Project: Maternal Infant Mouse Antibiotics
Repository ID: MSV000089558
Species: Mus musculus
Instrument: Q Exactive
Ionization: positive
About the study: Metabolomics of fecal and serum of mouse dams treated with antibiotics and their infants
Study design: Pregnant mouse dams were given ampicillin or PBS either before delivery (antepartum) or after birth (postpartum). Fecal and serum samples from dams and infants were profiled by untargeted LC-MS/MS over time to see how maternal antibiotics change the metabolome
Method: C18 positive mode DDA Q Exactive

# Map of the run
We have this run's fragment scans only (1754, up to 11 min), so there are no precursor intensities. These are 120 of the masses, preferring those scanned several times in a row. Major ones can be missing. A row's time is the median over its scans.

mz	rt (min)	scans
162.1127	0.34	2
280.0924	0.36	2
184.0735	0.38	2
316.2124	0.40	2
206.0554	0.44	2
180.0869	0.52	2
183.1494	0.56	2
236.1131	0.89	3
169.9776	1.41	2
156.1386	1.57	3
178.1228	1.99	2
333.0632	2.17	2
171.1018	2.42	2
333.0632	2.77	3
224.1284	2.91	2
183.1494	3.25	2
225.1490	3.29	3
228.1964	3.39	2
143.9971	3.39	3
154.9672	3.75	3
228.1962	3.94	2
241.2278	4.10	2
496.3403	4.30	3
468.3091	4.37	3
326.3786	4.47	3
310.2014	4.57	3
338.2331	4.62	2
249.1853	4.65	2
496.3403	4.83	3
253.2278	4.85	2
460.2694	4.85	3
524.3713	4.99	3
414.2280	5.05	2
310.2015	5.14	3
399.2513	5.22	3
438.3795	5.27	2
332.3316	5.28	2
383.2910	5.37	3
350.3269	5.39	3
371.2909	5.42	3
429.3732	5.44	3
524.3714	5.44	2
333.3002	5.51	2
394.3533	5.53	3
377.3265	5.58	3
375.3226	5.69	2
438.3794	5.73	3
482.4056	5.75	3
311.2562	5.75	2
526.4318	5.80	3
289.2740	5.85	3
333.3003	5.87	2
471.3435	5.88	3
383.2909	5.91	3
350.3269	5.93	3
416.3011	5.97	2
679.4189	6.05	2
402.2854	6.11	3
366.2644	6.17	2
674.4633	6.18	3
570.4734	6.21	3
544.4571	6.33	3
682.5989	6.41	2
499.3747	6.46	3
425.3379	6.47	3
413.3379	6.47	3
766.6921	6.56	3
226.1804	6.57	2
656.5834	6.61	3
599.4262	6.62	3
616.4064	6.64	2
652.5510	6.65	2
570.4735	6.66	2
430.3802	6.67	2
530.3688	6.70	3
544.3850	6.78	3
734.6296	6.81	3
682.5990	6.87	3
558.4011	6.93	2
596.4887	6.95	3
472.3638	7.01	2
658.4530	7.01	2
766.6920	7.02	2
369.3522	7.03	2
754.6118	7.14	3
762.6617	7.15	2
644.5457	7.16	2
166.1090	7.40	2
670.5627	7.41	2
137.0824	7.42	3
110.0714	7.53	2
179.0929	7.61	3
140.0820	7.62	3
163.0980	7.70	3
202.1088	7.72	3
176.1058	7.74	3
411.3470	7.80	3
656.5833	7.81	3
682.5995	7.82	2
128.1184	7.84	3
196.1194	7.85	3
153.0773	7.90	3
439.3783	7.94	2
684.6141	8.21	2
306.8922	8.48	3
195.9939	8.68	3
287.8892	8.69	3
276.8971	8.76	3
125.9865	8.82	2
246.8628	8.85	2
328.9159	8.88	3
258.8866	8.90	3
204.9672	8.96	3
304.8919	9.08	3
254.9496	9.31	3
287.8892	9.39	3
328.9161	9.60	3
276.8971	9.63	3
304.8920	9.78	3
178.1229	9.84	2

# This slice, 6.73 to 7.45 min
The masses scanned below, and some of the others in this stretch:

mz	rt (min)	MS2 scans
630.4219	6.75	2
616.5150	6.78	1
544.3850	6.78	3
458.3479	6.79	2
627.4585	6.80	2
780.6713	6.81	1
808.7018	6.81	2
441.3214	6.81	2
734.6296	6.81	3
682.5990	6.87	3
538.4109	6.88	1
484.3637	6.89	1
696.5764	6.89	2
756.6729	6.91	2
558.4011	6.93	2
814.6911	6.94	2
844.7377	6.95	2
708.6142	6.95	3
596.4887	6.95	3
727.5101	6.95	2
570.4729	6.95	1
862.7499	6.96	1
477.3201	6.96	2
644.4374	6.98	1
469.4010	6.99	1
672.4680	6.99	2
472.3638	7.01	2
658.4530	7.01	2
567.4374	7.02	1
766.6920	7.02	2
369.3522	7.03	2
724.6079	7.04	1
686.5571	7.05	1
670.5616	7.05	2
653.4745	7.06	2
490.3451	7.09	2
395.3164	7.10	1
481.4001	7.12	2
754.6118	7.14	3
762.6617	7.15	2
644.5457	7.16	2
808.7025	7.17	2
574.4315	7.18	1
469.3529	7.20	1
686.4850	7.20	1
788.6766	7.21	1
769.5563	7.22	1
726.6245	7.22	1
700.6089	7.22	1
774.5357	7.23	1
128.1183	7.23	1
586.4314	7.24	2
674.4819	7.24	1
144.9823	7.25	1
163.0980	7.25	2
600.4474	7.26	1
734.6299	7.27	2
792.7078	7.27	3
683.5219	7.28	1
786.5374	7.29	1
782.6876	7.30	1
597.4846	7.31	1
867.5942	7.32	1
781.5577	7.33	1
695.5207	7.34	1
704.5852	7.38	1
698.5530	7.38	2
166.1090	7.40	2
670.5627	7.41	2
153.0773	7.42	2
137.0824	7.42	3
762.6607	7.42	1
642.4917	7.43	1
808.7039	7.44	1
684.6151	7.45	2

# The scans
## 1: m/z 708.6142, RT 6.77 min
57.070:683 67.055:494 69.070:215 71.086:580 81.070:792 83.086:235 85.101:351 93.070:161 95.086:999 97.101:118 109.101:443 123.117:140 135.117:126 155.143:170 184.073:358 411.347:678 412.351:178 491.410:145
triacylglycerol; TG 40:2; C43H78O6; [M+NH4]+.
Annotated peaks: 57.070 C4H9+; 67.055 C5H7+; 69.070 C5H9+; 71.086 C5H11+; 81.070 C6H9+; 83.086 C6H11+; 85.101 C6H13+; 93.070 C7H9+; 95.086 C7H11+; 97.101 C7H13+; 109.101 C8H13+; 123.117 C9H15+; 135.117 C10H15+; 155.143 C10H19O+; 411.347 C25H47O4+; 491.410 C31H55O4+

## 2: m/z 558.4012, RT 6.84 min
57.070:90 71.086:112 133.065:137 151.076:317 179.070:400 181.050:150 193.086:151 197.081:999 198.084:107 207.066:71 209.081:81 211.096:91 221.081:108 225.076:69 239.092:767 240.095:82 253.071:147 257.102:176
[M+NH4]+ of C30H52O8; a weak lead is tetrapentyl cyclohexane-1,2,4,5-tetracarboxylate, CCCCCOC(=O)C1CC(C(=O)OCCCCC)C(C(=O)OCCCCC)CC1C(=O)OCCCCC or something close to it. Likely class: Carboxylic acids and derivatives. This scan alone may not settle the call.
Annotated peaks: 57.070 C4H9+; 71.086 C5H11+; 133.065 C9H9O+; 151.076 C9H11O2+; 179.070 C10H11O3+; 181.050 C9H9O4+; 193.086 C11H13O3+; 197.081 C10H13O4+; 207.066 C11H11O4+; 209.081 C11H13O4+; 211.096 C11H15O4+; 221.081 C12H13O4+; 225.076 C11H13O5+; 239.092 C12H15O5+; 253.071 C12H13O6+; 257.102 C12H17O6+

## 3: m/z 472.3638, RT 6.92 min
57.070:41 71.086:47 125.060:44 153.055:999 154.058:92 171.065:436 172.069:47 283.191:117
C26H50NO6+; most likely C26H46O6 as [M+NH4]+. No structure assigned.
Annotated peaks: 57.070 C4H9+; 71.086 C5H11+; 125.060 C7H9O2+; 153.055 C8H9O3+; 171.065 C8H11O4+; 283.191 C16H27O4+

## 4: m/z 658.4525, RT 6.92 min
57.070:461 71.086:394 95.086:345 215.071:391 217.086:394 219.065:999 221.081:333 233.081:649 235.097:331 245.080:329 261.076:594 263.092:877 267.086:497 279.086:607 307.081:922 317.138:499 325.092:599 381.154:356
Fragments with one fitting formula: 95.086 C7H11+, 71.086 C5H11+, 57.070 C4H9+.

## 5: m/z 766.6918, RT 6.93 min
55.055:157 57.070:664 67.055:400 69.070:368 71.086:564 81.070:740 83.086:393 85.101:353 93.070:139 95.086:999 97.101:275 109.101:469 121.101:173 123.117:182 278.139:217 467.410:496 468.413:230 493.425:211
Composition C47H92NO6+; not identified further.
Annotated peaks: 55.055 C4H7+; 57.070 C4H9+; 67.055 C5H7+; 69.070 C5H9+; 71.086 C5H11+; 81.070 C6H9+; 83.086 C6H11+; 85.101 C6H13+; 93.070 C7H9+; 95.086 C7H11+; 97.101 C7H13+; 109.101 C8H13+; 121.101 C9H13+; 123.117 C9H15+; 467.410 C29H55O4+; 493.425 C31H57O4+

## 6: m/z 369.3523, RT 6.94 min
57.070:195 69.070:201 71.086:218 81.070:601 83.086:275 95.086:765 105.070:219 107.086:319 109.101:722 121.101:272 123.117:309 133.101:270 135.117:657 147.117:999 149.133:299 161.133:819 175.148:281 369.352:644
Composition C27H45+; not identified further.
Annotated peaks: 57.070 C4H9+; 69.070 C5H9+; 71.086 C5H11+; 81.070 C6H9+; 83.086 C6H11+; 95.086 C7H11+; 105.070 C8H9+; 107.086 C8H11+; 109.101 C8H13+; 121.101 C9H13+; 123.117 C9H15+; 133.101 C10H13+; 135.117 C10H15+; 147.117 C11H15+; 149.133 C11H17+; 161.133 C12H17+; 175.148 C13H19+; 369.352 C27H45+ (precursor)

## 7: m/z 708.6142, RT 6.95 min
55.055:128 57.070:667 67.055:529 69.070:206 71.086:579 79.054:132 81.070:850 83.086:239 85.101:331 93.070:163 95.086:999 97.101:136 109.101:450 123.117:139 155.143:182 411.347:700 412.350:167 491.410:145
Lipid: TG 40:2 (C43H78O6, [M+NH4]+).
Annotated peaks: 55.055 C4H7+; 57.070 C4H9+; 67.055 C5H7+; 69.070 C5H9+; 71.086 C5H11+; 79.054 C6H7+; 81.070 C6H9+; 83.086 C6H11+; 85.101 C6H13+; 93.070 C7H9+; 95.086 C7H11+; 97.101 C7H13+; 109.101 C8H13+; 123.117 C9H15+; 155.143 C10H19O+; 411.347 C25H47O4+; 491.410 C31H55O4+

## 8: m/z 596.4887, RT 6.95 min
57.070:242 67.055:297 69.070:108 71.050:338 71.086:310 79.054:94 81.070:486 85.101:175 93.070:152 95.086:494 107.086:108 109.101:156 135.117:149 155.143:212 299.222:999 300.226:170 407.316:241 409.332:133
Best ion formula, uncertain: C35H66NO6+.
Annotated peaks: 57.070 C4H9+; 67.055 C5H7+; 69.070 C5H9+; 71.050 C4H7O+; 71.086 C5H11+; 79.054 C6H7+; 81.070 C6H9+; 85.101 C6H13+; 93.070 C7H9+; 95.086 C7H11+; 107.086 C8H11+; 109.101 C8H13+; 135.117 C10H15+; 155.143 C10H19O+; 299.222 C17H31O4+; 407.316 C25H43O4+; 409.332 C25H45O4+

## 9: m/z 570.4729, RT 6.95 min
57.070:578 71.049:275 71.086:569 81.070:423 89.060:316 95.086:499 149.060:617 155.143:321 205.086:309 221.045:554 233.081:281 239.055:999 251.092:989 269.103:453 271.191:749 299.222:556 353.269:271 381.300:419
triacylglycerol; TG 30:1; C33H60O6; [M+NH4]+.
Annotated peaks: 57.070 C4H9+; 71.049 C4H7O+; 71.086 C5H11+; 81.070 C6H9+; 95.086 C7H11+; 149.060 C9H9O2+; 155.143 C10H19O+; 205.086 C12H13O3+; 271.191 C15H27O4+; 299.222 C17H31O4+; 353.269 C21H37O4+; 381.300 C23H41O4+

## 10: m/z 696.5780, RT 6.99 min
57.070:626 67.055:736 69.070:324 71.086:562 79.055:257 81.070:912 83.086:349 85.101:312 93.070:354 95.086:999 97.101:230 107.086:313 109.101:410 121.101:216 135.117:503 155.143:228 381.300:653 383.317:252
Best ion formula, uncertain: C41H78NO7+.
Annotated peaks: 57.070 C4H9+; 67.055 C5H7+; 69.070 C5H9+; 71.086 C5H11+; 79.055 C6H7+; 81.070 C6H9+; 83.086 C6H11+; 85.101 C6H13+; 93.070 C7H9+; 95.086 C7H11+; 97.101 C7H13+; 107.086 C8H11+; 109.101 C8H13+; 121.101 C9H13+; 135.117 C10H15+; 155.143 C10H19O+; 381.300 C23H41O4+; 383.317 C23H43O4+

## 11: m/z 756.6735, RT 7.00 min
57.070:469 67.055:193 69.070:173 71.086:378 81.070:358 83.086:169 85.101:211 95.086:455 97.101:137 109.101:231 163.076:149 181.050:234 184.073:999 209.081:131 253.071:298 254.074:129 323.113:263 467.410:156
Fragments with one fitting formula: 109.101 C8H13+, 97.101 C7H13+, 95.086 C7H11+, 85.101 C6H13+, 83.086 C6H11+, 81.070 C6H9+, 71.086 C5H11+, 69.070 C5H9+, 67.055 C5H7+, 57.070 C4H9+.

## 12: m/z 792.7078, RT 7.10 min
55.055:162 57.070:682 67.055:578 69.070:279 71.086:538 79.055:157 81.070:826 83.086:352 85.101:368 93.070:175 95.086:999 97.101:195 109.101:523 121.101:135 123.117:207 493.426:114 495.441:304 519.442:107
Level 3: TG 46:2 | C49H90O6 | [M+NH4]+.
Annotated peaks: 55.055 C4H7+; 57.070 C4H9+; 67.055 C5H7+; 69.070 C5H9+; 71.086 C5H11+; 79.055 C6H7+; 81.070 C6H9+; 83.086 C6H11+; 85.101 C6H13+; 93.070 C7H9+; 95.086 C7H11+; 97.101 C7H13+; 109.101 C8H13+; 121.101 C9H13+; 123.117 C9H15+; 493.426 C31H57O4+; 495.441 C31H59O4+; 519.442 C33H59O4+

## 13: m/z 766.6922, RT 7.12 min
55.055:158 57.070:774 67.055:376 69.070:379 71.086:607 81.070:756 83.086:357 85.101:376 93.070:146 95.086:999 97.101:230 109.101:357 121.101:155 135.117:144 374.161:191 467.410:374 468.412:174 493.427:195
Level 3: TG 44:1 | C47H88O6 | [M+NH4]+.
Annotated peaks: 55.055 C4H7+; 57.070 C4H9+; 67.055 C5H7+; 69.070 C5H9+; 71.086 C5H11+; 81.070 C6H9+; 83.086 C6H11+; 85.101 C6H13+; 93.070 C7H9+; 95.086 C7H11+; 97.101 C7H13+; 109.101 C8H13+; 121.101 C9H13+; 135.117 C10H15+; 467.410 C29H55O4+; 493.427 C31H57O4+

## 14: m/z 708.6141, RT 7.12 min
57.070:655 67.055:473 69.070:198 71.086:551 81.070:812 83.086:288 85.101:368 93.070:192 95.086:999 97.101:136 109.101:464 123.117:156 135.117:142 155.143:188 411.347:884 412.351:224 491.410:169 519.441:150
triacylglycerol; TG 40:2; C43H78O6; [M+NH4]+.
Annotated peaks: 57.070 C4H9+; 67.055 C5H7+; 69.070 C5H9+; 71.086 C5H11+; 81.070 C6H9+; 83.086 C6H11+; 85.101 C6H13+; 93.070 C7H9+; 95.086 C7H11+; 97.101 C7H13+; 109.101 C8H13+; 123.117 C9H15+; 135.117 C10H15+; 155.143 C10H19O+; 411.347 C25H47O4+; 491.410 C31H55O4+; 519.441 C33H59O4+

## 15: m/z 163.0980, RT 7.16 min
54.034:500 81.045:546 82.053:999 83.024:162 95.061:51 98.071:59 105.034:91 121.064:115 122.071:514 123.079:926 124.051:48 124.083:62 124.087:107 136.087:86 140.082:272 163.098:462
Composition C8H11N4+; not identified further.
Annotated peaks: 54.034 C3H4N+; 81.045 C4H5N2+ loss of C4H6N2; 95.061 C5H7N2+ loss of C3H4N2; 98.071 C4H8N3+ loss of C4H3N; 121.064 C6H7N3+•; 122.071 C6H8N3+ loss of C2H3N; 123.079 C6H9N3+•; 124.087 C6H10N3+ loss of C2HN; 136.087 C7H10N3+ loss of HCN; 163.098 C8H11N4+ (precursor)

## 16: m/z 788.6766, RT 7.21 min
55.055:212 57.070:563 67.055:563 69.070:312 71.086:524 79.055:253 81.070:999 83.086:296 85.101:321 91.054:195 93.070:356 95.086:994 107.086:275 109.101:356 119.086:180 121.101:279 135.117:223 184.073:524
Fragments with one fitting formula: 135.117 C10H15+, 121.101 C9H13+, 119.086 C9H11+, 109.101 C8H13+, 107.086 C8H11+, 95.086 C7H11+, 93.070 C7H9+, 91.054 C7H7+, 85.101 C6H13+, 83.086 C6H11+, 81.070 C6H9+, 79.055 C6H7+, 71.086 C5H11+, 69.070 C5H9+, 67.055 C5H7+. Possible markers: 91.054 (benzyl or tropylium).

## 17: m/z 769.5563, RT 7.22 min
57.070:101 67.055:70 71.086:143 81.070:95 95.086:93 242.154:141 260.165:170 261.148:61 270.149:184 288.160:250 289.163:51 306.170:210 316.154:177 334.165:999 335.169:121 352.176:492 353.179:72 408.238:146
Fragments with one fitting formula: 95.086 C7H11+, 81.070 C6H9+, 71.086 C5H11+, 67.055 C5H7+, 57.070 C4H9+.

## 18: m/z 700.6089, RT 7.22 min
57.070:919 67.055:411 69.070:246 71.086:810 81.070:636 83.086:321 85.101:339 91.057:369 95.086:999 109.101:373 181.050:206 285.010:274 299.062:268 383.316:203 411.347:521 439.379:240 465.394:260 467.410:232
Best ion formula, uncertain: C41H82NO7+.
Annotated peaks: 57.070 C4H9+; 67.055 C5H7+; 69.070 C5H9+; 71.086 C5H11+; 81.070 C6H9+; 83.086 C6H11+; 85.101 C6H13+; 95.086 C7H11+; 109.101 C8H13+; 181.050 C9H9O4+; 383.316 C23H43O4+; 411.347 C25H47O4+; 439.379 C27H51O4+; 467.410 C29H55O4+

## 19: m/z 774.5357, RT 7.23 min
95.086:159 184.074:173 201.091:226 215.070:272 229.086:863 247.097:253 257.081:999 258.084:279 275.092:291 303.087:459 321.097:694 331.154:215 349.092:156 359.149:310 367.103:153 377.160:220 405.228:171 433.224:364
Fragments with one fitting formula: 95.086 C7H11+.

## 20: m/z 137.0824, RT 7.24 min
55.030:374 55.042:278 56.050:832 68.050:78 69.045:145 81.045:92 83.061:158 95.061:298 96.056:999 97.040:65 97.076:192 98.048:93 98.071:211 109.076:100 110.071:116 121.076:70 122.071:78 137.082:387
Composition C6H9N4+; not identified further.
Annotated peaks: 55.030 C2H3N2+ loss of C4H6N2; 56.050 C3H6N+ loss of C3H3N3; 68.050 C4H6N+ loss of C2H3N3; 69.045 C3H5N2+ loss of C3H4N2; 81.045 C4H5N2+ loss of C2H4N2; 83.061 C4H7N2+ loss of C2H2N2; 95.061 C5H7N2+ loss of CH2N2; 96.056 C4H6N3+ loss of C2H3N; 97.076 C5H9N2+ loss of CN2; 98.071 C4H8N3+ loss of C2HN; 110.071 C5H8N3+ loss of HCN; 137.082 C6H9N4+ (precursor)

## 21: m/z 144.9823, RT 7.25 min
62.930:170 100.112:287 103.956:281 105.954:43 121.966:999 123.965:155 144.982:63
Reads as inorganic or metal-containing ion.

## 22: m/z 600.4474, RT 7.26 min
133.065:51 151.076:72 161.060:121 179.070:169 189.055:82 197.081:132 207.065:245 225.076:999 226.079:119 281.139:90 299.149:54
C33H62NO8+; most likely C33H58O8 as [M+NH4]+. No structure assigned.
Annotated peaks: 133.065 C9H9O+; 151.076 C9H11O2+; 161.060 C10H9O2+; 179.070 C10H11O3+; 189.055 C11H9O3+; 197.081 C10H13O4+; 207.065 C11H11O4+; 225.076 C11H13O5+; 281.139 C15H21O5+; 299.149 C15H23O6+

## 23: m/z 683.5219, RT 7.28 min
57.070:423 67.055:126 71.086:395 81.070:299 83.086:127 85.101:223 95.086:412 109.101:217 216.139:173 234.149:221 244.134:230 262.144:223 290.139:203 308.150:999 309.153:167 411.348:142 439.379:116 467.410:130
Best ion formula, uncertain: C38H71N2O8+.
Annotated peaks: 57.070 C4H9+; 67.055 C5H7+; 71.086 C5H11+; 81.070 C6H9+; 83.086 C6H11+; 85.101 C6H13+; 95.086 C7H11+; 109.101 C8H13+; 216.139 C14H18NO+; 234.149 C14H20NO2+; 244.134 C15H18NO2+; 262.144 C15H20NO3+; 290.139 C16H20NO4+; 308.150 C16H22NO5+; 411.348 C25H47O4+; 439.379 C27H51O4+; 467.410 C29H55O4+

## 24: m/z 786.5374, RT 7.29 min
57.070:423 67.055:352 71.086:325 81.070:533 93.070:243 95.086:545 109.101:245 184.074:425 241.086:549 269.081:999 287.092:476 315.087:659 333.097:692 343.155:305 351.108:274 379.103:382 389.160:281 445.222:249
Fragments with one fitting formula: 109.101 C8H13+, 95.086 C7H11+, 93.070 C7H9+, 81.070 C6H9+, 71.086 C5H11+, 67.055 C5H7+.

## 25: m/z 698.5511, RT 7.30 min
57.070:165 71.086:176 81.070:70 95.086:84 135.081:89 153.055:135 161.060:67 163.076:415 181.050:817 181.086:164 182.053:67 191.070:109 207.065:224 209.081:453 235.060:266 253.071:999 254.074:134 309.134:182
Fragments with one fitting formula: 153.055 C8H9O3+, 135.081 C9H11O+, 95.086 C7H11+, 81.070 C6H9+, 71.086 C5H11+.

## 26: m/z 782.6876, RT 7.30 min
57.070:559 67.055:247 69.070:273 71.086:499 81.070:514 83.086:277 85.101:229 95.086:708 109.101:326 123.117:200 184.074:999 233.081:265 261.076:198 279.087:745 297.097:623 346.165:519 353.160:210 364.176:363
Fragments with one fitting formula: 123.117 C9H15+, 109.101 C8H13+, 95.086 C7H11+, 85.101 C6H13+, 83.086 C6H11+, 81.070 C6H9+, 71.086 C5H11+, 69.070 C5H9+, 67.055 C5H7+.

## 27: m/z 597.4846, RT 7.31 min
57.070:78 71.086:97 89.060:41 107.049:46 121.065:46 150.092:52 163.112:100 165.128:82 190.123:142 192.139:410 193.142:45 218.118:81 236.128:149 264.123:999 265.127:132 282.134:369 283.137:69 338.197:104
Fragments with one fitting formula: 165.128 C11H17O+, 163.112 C11H15O+, 150.092 C9H12NO+, 71.086 C5H11+.

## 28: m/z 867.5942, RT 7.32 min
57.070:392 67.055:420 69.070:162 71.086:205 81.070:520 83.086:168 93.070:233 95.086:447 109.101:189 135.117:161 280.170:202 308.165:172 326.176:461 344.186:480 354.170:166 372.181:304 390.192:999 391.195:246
Fragments with one fitting formula: 135.117 C10H15+, 109.101 C8H13+, 95.086 C7H11+, 93.070 C7H9+, 83.086 C6H11+, 81.070 C6H9+, 71.086 C5H11+, 69.070 C5H9+, 67.055 C5H7+.

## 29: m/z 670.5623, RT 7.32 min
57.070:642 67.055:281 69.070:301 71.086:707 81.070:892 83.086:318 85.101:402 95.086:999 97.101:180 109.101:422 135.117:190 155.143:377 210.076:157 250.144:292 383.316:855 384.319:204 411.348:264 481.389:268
Best ion formula, uncertain: C39H76NO7+.
Annotated peaks: 57.070 C4H9+; 67.055 C5H7+; 69.070 C5H9+; 71.086 C5H11+; 81.070 C6H9+; 83.086 C6H11+; 85.101 C6H13+; 95.086 C7H11+; 97.101 C7H13+; 109.101 C8H13+; 135.117 C10H15+; 155.143 C10H19O+; 210.076 C10H12NO4+; 250.144 C14H20NO3+; 383.316 C23H43O4+; 411.348 C25H47O4+; 481.389 C29H53O5+

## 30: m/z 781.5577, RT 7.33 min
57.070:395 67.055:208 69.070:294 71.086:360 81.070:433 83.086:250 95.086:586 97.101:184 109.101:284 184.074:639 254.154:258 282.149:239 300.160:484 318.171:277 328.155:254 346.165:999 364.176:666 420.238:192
Fragments with one fitting formula: 109.101 C8H13+, 97.101 C7H13+, 95.086 C7H11+, 83.086 C6H11+, 81.070 C6H9+, 71.086 C5H11+, 69.070 C5H9+, 67.055 C5H7+.

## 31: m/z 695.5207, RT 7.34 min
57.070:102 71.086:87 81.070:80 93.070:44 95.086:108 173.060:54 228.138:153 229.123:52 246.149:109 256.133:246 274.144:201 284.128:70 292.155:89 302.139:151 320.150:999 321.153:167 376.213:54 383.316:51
Ranked ion formulas (unconfirmed): C39H71N2O8+ 0.22. Fragments with one fitting formula: 95.086 C7H11+, 81.070 C6H9+, 71.086 C5H11+.

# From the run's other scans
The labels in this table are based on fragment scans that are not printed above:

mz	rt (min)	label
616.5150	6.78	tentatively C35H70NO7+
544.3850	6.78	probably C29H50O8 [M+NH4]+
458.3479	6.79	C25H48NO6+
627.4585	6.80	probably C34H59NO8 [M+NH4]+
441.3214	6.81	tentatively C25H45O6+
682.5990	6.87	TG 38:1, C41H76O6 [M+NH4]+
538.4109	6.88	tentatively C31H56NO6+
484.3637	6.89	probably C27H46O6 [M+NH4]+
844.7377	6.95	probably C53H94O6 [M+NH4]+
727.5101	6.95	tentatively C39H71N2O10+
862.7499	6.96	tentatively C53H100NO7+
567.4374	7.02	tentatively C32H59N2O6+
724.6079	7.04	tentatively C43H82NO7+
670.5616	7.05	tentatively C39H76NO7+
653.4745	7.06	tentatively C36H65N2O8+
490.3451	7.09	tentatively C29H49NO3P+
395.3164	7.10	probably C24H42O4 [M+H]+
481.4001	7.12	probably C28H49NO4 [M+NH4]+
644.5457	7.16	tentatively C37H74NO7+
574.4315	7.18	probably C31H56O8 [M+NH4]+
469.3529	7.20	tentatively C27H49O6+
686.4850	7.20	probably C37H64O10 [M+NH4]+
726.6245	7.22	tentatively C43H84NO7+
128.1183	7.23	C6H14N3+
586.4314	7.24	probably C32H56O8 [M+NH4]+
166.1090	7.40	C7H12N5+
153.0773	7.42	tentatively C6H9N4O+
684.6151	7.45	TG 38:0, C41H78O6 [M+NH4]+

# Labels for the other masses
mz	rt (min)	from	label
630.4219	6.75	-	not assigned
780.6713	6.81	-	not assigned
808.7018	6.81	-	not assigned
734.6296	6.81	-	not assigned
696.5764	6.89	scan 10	tentatively C41H78NO7+
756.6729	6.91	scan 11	not assigned
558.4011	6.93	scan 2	tentatively tetrapentyl cyclohexane-1,2,4,5-tetracarboxylate or an isomer, C30H52O8 [M+NH4]+, usually a lab contaminant
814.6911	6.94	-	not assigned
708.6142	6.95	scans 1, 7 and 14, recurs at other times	TG 40:2, C43H78O6 [M+NH4]+ (perhaps background, or a peak's tail)
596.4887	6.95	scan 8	tentatively C35H66NO6+
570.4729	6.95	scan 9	TG 30:1, C33H60O6 [M+NH4]+
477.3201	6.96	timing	probably [M+Na]+ of the molecule that gives 472.3638 (C26H46O6)
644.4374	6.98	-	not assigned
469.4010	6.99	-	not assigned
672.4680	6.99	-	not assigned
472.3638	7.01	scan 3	probably C26H46O6 [M+NH4]+
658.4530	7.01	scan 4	not assigned
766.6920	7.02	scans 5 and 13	TG 44:1, C47H88O6 [M+NH4]+
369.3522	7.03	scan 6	C27H45+
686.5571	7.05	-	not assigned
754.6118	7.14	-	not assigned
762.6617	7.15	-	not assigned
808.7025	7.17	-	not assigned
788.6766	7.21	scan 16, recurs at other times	not assigned (perhaps background, or a peak's tail)
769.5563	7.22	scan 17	not assigned
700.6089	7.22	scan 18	tentatively C41H82NO7+
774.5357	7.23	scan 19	not assigned
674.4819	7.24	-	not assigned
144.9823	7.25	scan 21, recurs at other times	probably an inorganic or metal-containing ion (perhaps background, or a peak's tail)
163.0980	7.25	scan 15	C8H11N4+
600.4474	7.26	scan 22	probably C33H58O8 [M+NH4]+
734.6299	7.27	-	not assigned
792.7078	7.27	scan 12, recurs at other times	TG 46:2, C49H90O6 [M+NH4]+ (perhaps background, or a peak's tail)
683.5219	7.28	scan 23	tentatively C38H71N2O8+
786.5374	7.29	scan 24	not assigned
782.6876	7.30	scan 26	not assigned
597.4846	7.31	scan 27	not assigned
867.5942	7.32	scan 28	not assigned
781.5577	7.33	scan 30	not assigned
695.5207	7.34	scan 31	not assigned
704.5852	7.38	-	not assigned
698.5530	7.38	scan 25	not assigned
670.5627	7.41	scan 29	tentatively C39H76NO7+
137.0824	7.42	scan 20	C6H9N4+
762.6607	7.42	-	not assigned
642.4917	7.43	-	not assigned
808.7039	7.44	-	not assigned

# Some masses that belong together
- At 7.01 min, 2 masses probably come from one molecule, C26H46O6: 472.3638 [M+NH4]+ and 477.3201 [M+Na]+.